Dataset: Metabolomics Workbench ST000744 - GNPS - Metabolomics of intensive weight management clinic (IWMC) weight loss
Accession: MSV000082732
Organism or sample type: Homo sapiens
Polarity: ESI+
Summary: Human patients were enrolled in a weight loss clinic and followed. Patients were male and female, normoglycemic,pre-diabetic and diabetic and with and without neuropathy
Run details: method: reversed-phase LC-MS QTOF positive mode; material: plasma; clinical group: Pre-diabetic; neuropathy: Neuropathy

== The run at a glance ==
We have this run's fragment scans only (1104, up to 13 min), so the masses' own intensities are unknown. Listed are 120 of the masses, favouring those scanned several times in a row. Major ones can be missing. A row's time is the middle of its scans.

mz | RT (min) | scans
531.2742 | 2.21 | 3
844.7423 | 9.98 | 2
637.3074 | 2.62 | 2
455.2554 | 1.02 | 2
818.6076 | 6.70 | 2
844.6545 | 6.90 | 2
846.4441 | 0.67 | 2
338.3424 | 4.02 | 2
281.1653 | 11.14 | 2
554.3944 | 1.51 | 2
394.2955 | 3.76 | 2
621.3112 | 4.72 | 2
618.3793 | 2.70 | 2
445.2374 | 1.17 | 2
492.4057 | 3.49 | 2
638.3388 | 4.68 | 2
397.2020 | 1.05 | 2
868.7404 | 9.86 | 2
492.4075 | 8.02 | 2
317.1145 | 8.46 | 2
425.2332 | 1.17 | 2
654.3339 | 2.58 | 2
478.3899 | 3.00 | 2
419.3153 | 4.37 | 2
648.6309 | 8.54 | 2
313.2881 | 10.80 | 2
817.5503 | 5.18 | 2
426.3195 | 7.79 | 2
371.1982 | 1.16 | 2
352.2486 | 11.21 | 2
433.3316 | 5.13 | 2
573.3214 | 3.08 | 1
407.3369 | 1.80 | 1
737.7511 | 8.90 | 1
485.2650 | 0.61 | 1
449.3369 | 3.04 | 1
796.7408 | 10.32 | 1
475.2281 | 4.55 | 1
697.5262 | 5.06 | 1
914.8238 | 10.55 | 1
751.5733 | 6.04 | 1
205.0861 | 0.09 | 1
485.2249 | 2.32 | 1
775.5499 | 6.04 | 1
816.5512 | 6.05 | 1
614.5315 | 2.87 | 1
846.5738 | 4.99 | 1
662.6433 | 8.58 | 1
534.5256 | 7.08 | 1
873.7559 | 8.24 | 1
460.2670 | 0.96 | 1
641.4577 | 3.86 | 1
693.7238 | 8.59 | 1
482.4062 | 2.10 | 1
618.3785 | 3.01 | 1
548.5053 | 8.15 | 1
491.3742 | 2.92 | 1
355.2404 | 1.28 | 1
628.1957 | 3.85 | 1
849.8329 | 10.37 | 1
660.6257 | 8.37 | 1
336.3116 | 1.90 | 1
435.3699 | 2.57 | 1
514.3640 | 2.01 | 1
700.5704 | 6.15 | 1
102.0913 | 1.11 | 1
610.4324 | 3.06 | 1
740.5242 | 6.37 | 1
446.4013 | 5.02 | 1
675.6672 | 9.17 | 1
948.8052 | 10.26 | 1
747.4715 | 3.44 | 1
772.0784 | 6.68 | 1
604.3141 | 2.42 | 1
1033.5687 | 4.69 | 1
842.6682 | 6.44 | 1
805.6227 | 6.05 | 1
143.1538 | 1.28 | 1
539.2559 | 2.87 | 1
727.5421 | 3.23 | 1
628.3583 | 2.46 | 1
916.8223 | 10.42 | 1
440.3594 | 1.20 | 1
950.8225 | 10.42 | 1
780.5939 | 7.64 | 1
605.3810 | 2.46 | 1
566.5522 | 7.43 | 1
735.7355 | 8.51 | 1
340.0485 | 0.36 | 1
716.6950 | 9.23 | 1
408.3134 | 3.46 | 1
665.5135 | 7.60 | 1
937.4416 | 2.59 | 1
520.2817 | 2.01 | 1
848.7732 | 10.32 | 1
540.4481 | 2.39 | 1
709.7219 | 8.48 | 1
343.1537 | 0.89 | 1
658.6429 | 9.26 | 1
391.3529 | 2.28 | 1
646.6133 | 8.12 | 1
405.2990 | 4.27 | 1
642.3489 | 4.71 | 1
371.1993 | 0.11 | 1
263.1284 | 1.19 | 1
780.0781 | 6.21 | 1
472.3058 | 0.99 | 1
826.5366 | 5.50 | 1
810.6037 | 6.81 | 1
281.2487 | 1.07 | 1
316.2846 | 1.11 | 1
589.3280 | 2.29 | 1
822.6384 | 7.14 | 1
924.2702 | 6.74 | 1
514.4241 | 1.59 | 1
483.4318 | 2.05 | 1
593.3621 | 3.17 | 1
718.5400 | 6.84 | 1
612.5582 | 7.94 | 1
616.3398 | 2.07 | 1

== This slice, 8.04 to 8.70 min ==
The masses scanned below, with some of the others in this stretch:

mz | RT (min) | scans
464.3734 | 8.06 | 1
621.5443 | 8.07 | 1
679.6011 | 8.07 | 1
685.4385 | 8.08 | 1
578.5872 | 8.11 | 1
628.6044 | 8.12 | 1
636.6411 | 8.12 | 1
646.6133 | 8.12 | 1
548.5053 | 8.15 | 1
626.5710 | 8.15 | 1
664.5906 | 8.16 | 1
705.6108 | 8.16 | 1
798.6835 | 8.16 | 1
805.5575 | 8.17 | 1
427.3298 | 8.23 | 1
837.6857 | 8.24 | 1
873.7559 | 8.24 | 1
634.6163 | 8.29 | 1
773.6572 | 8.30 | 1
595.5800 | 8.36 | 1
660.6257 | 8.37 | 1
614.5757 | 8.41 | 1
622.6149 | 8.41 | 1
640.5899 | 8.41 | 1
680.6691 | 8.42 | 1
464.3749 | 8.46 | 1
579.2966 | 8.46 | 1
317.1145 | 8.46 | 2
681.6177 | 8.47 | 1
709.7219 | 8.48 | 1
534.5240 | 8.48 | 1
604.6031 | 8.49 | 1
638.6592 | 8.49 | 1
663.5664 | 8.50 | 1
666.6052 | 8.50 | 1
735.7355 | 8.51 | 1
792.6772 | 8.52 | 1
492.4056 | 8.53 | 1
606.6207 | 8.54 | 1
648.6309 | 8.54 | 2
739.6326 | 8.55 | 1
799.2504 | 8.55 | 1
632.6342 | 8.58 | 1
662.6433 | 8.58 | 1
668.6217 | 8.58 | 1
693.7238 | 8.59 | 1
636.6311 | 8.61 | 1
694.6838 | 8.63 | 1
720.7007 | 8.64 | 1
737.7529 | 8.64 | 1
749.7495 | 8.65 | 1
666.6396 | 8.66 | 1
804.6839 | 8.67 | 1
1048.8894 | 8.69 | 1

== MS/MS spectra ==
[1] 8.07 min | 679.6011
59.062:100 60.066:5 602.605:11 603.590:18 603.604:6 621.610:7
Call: Ion formula probably C41H79N2O5+. Another ion of the same compound would help confirm this.

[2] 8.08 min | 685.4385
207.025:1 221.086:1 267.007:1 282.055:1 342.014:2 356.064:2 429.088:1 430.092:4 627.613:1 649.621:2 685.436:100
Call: Reads as siloxane background ion.

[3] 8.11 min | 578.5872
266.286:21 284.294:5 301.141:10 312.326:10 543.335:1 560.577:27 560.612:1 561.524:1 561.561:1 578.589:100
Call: Composition C38H76NO2+; not identified further.
Annotated peaks: 284.294: C18H38NO+ | 312.326: C20H42NO+ | 560.577: C38H74NO+ (H2O lost) | 561.561: C38H73O2+ (NH3 lost) | 578.589: C38H76NO2+ precursor

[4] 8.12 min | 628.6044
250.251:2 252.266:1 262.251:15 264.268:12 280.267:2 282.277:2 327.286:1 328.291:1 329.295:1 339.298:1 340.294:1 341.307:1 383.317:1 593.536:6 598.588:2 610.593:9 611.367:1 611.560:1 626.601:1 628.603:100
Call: Composition C42H78NO2+; not identified further.
Annotated peaks: 250.251: C17H32N+ | 262.251: C18H32N+ | 264.268: C18H34N+ | 282.277: C18H36NO+ | 598.588: C41H76NO+ (CH2O lost) | 610.593: C42H76NO+ (H2O lost) | 628.603: C42H78NO2+ precursor

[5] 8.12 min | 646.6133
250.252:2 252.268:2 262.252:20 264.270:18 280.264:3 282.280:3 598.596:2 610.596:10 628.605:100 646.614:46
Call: Composition C42H80NO3+; not identified further.
Annotated peaks: 262.252: C18H32N+ | 264.270: C18H34N+ | 628.605: C42H78NO2+ (H2O lost) | 646.614: C42H80NO3+ precursor

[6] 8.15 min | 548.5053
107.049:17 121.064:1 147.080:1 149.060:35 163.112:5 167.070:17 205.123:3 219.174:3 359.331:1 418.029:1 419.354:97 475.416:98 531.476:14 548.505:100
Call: Composition C35H66NO3+; not identified further.
Annotated peaks: 107.049: C7H7O+ | 149.060: C9H9O2+ | 163.112: C11H15O+ | 167.070: C9H11O3+ | 419.354: C27H47O3+ | 475.416: C31H55O3+ (C4H11N lost) | 531.476: C35H63O3+ (NH3 lost) | 548.505: C35H66NO3+ precursor

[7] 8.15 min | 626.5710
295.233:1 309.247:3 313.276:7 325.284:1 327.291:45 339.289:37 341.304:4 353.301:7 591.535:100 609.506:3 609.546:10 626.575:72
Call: Composition C38H76NO5+; not identified further.
Annotated peaks: 327.291: C23H37N+• | 339.289: C21H39O3+ | 341.304: C21H41O3+ | 591.535: C38H71O4+ (H2O + NH3 lost) | 609.546: C38H73O5+ (NH3 lost) | 626.575: C38H76NO5+ precursor

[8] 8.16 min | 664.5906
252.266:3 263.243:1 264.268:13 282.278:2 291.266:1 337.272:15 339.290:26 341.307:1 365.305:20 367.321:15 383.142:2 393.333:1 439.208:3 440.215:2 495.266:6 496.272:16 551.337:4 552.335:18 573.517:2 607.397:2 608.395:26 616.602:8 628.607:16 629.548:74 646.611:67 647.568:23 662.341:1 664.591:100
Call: [M+NH4]+ of DG 38:3, C41H74O5 (rule-based lipid annotation).
Annotated peaks: 264.268: C18H34N+ | 337.272: C21H37O3+ | 339.290: C21H39O3+ | 365.305: C23H41O3+ | 367.321: C23H43O3+ | 629.548: C41H73O4+ (H2O + NH3 lost) | 664.591: C41H78NO5+ precursor

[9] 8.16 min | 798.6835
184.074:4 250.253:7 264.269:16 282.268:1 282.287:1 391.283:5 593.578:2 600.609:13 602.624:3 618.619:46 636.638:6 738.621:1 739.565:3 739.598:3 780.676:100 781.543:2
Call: Composition C47H92NO8+; not identified further.

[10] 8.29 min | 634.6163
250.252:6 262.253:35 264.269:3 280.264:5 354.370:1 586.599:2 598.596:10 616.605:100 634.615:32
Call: Likely formula C41H79NO3 ([M+H]+, ion C41H80NO3+).
Annotated peaks: 250.252: C17H32N+ | 262.253: C18H32N+ | 280.264: C18H34NO+ | 616.605: C41H78NO2+ (H2O lost) | 634.615: C41H80NO3+ precursor

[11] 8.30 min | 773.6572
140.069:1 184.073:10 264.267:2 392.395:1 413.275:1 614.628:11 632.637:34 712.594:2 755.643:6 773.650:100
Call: Composition C44H90N2O6P+; not identified further.
Annotated peaks: 184.073: C5H15NO4P+ | 264.267: C18H34N+ | 712.594: C42H83NO5P+ (C2H7NO lost) | 755.643: C44H88N2O5P+ (H2O lost) | 773.650: C44H90N2O6P+ precursor

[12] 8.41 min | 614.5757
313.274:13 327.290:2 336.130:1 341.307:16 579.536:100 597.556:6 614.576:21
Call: Ion formula probably C37H76NO5+.
Annotated peaks: 313.274: C19H37O3+ | 341.307: C21H41O3+ | 579.536: C37H71O4+ (H2O + NH3 lost) | 614.576: C37H76NO5+ precursor

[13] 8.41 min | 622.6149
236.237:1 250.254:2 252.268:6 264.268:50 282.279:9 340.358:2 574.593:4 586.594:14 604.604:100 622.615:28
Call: Lipid: Cer 18:1;O2/22:0 (C40H79NO3, [M+H]+).
Annotated peaks: 252.268: C17H34N+ | 264.268: C18H34N+ | 282.279: C18H36NO+ | 586.594: C40H76NO+ (2 H2O lost) | 604.604: C40H78NO2+ (H2O lost) | 622.615: C40H80NO3+ precursor

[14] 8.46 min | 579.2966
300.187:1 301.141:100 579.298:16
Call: Ion formula probably C32H44NaO8+.

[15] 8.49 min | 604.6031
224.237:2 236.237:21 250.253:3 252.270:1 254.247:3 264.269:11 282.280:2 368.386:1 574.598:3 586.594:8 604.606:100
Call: Appears at about the same time as scan 13, and together they fit one molecule, C40H79NO3, as [M+H]+ there and [M+H-H2O]+ here. So this ion is probably C40H78NO2+.
Annotated peaks: 224.237: C15H30N+ | 236.237: C16H30N+ | 250.253: C17H32N+ | 252.270: C17H34N+ | 254.247: C16H32NO+ | 264.269: C18H34N+ | 282.280: C18H36NO+ | 586.594: C40H76NO+ (H2O lost) | 604.606: C40H78NO2+ precursor

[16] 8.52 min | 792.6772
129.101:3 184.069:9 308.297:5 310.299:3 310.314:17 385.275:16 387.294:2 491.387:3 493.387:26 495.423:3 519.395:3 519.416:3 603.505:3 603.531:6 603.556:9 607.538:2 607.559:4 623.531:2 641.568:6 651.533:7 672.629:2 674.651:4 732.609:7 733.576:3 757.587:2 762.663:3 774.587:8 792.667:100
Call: Neutral losses: CH2O to 762.663.

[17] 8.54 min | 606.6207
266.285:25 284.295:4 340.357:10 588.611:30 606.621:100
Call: Composition C40H80NO2+; not identified further.
Annotated peaks: 266.285: C18H36N+ | 284.295: C18H38NO+ | 340.357: C22H46NO+ | 606.621: C40H80NO2+ precursor
Chance of each structure for C40H79NO2 [M+H]+: N-[(E,2S,3R)-3-hydroxyoctadec-4-en-2-yl]docosanamide, CCCCCCCCCCCCCC=CC(O)C(C)NC(=O)CCCCCCCCCCCCCCCCCCCCC 0.43 | CCCCCCCCCCCCCC=CC(O)CCNC(=O)CCCCCCCCCCCCCCCCCCCCC (in silico) 0.03 | CCCCCCCCCCCCCC=CCC(CO)NC(=O)CCCCCCCCCCCCCCCCCCCCC (in silico) 0.03 | not listed 0.51

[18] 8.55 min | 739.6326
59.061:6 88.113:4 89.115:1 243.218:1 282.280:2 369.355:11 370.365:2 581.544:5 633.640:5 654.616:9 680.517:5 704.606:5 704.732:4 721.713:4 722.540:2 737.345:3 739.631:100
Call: Low-mass fragments fit 88.113 C5H14N+, 59.061 C2H7N2+.

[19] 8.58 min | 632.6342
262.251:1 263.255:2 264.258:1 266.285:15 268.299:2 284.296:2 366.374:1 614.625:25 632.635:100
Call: Composition C42H82NO2+; not identified further.
Annotated peaks: 262.251: C18H32N+ | 266.285: C18H36N+ | 268.299: C18H38N+ | 284.296: C18H38NO+ | 366.374: C24H48NO+ | 614.625: C42H80NO+ (H2O lost) | 632.635: C42H82NO2+ precursor

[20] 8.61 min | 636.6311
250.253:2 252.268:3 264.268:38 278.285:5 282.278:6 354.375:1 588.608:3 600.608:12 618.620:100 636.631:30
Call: Cer 18:1;O2/23:0, C41H81NO3, [M+H]+; ceramide by its class-specific fragments.
Annotated peaks: 264.268: C18H34N+ | 278.285: C19H36N+ | 282.278: C18H36NO+ | 600.608: C41H78NO+ (2 H2O lost) | 618.620: C41H80NO2+ (H2O lost) | 636.631: C41H82NO3+ precursor

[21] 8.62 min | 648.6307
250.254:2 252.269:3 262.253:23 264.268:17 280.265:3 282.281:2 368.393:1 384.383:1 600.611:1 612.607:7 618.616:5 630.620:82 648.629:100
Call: Composition C42H82NO3+; not identified further.
Annotated peaks: 262.253: C18H32N+ | 264.268: C18H34N+ | 612.607: C42H78NO+ (2 H2O lost) | 618.616: C41H80NO2+ (CH2O lost) | 630.620: C42H80NO2+ (H2O lost) | 648.629: C42H82NO3+ precursor

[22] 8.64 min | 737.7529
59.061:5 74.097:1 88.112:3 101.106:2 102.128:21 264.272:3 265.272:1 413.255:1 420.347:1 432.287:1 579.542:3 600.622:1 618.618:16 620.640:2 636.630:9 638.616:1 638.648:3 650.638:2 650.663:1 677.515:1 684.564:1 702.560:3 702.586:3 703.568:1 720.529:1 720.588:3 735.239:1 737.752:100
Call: Candidate ion formulas, none certain: C47H97N2O3+ 0.13. Low-mass fragments fit 102.128 C6H16N+, 88.112 C5H14N+.

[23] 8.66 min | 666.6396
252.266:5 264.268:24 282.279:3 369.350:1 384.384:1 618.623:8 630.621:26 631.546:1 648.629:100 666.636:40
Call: Lipid Cer 42:1;O3 (C42H83NO4, [M+H]+); chains and positions are not fixed.
Annotated peaks: 264.268: C18H34N+ | 630.621: C42H80NO2+ (2 H2O lost) | 648.629: C42H82NO3+ (H2O lost) | 666.636: C42H84NO4+ precursor

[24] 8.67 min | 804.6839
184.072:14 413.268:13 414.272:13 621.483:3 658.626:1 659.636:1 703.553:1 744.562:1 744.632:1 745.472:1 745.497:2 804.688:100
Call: ether phosphatidylcholine; PC O-38:0; C46H94NO7P; [M+H]+.
Annotated peaks: 184.072: C5H15NO4P+ | 621.483: C34H70O7P+ | 659.636: C44H83O3+ | 804.688: C46H95NO7P+ precursor

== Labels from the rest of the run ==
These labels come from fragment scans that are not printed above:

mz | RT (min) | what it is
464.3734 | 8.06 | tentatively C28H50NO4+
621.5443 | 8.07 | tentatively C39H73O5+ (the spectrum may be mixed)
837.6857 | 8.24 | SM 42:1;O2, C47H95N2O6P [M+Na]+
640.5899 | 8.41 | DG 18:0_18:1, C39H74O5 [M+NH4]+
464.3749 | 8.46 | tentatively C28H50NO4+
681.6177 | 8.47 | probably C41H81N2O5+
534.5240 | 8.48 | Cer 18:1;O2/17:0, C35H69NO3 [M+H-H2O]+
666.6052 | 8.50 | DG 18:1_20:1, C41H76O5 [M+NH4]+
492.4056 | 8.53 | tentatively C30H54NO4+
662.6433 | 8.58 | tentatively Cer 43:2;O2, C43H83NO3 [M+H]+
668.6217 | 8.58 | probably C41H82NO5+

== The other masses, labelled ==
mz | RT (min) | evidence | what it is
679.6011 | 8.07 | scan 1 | tentatively C41H79N2O5+
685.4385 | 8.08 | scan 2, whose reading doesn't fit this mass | unlabelled
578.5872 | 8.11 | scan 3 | C38H76NO2+
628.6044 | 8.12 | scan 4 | C42H78NO2+
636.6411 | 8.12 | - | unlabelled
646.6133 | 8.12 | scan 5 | C42H80NO3+
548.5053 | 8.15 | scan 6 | C35H66NO3+
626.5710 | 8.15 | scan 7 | C38H76NO5+
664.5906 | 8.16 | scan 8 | DG 38:3, C41H74O5 [M+NH4]+
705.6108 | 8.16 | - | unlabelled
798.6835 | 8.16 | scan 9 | probably C47H92NO8+
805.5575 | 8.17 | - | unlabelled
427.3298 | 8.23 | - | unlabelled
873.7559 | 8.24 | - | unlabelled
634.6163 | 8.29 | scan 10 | probably C41H79NO3 [M+H]+
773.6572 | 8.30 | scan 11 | C44H90N2O6P+
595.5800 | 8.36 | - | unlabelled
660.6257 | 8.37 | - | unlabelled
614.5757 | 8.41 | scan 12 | tentatively C37H76NO5+
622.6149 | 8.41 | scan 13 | Cer 18:1;O2/22:0, C40H79NO3 [M+H]+
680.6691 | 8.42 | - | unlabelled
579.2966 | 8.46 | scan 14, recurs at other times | tentatively C32H44NaO8+ (perhaps background, or a peak's tail)
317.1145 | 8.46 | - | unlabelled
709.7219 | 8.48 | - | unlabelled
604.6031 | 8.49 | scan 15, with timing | probably [M+H-H2O]+ of the molecule that gives 622.6149 (Cer 18:1;O2/22:0)
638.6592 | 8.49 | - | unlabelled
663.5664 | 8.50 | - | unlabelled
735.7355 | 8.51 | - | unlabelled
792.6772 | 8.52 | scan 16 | unlabelled
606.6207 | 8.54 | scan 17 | C40H80NO2+
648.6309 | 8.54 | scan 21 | C42H82NO3+
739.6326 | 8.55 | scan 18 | unlabelled
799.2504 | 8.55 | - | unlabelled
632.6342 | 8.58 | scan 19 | C42H82NO2+
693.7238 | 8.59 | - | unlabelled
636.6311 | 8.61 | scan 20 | Cer 18:1;O2/23:0, C41H81NO3 [M+H]+
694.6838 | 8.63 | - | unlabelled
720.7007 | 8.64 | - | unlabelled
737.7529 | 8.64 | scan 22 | unlabelled
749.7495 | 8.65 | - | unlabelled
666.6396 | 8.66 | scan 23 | Cer 42:1;O3, C42H83NO4 [M+H]+
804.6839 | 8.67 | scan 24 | PC O-38:0, C46H94NO7P [M+H]+
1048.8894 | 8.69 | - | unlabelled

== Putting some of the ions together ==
- At 8.41 min, 2 masses probably come from one molecule, Cer 18:1;O2/22:0 (C40H79NO3): 622.6149 [M+H]+ and 604.6031 [M+H-H2O]+.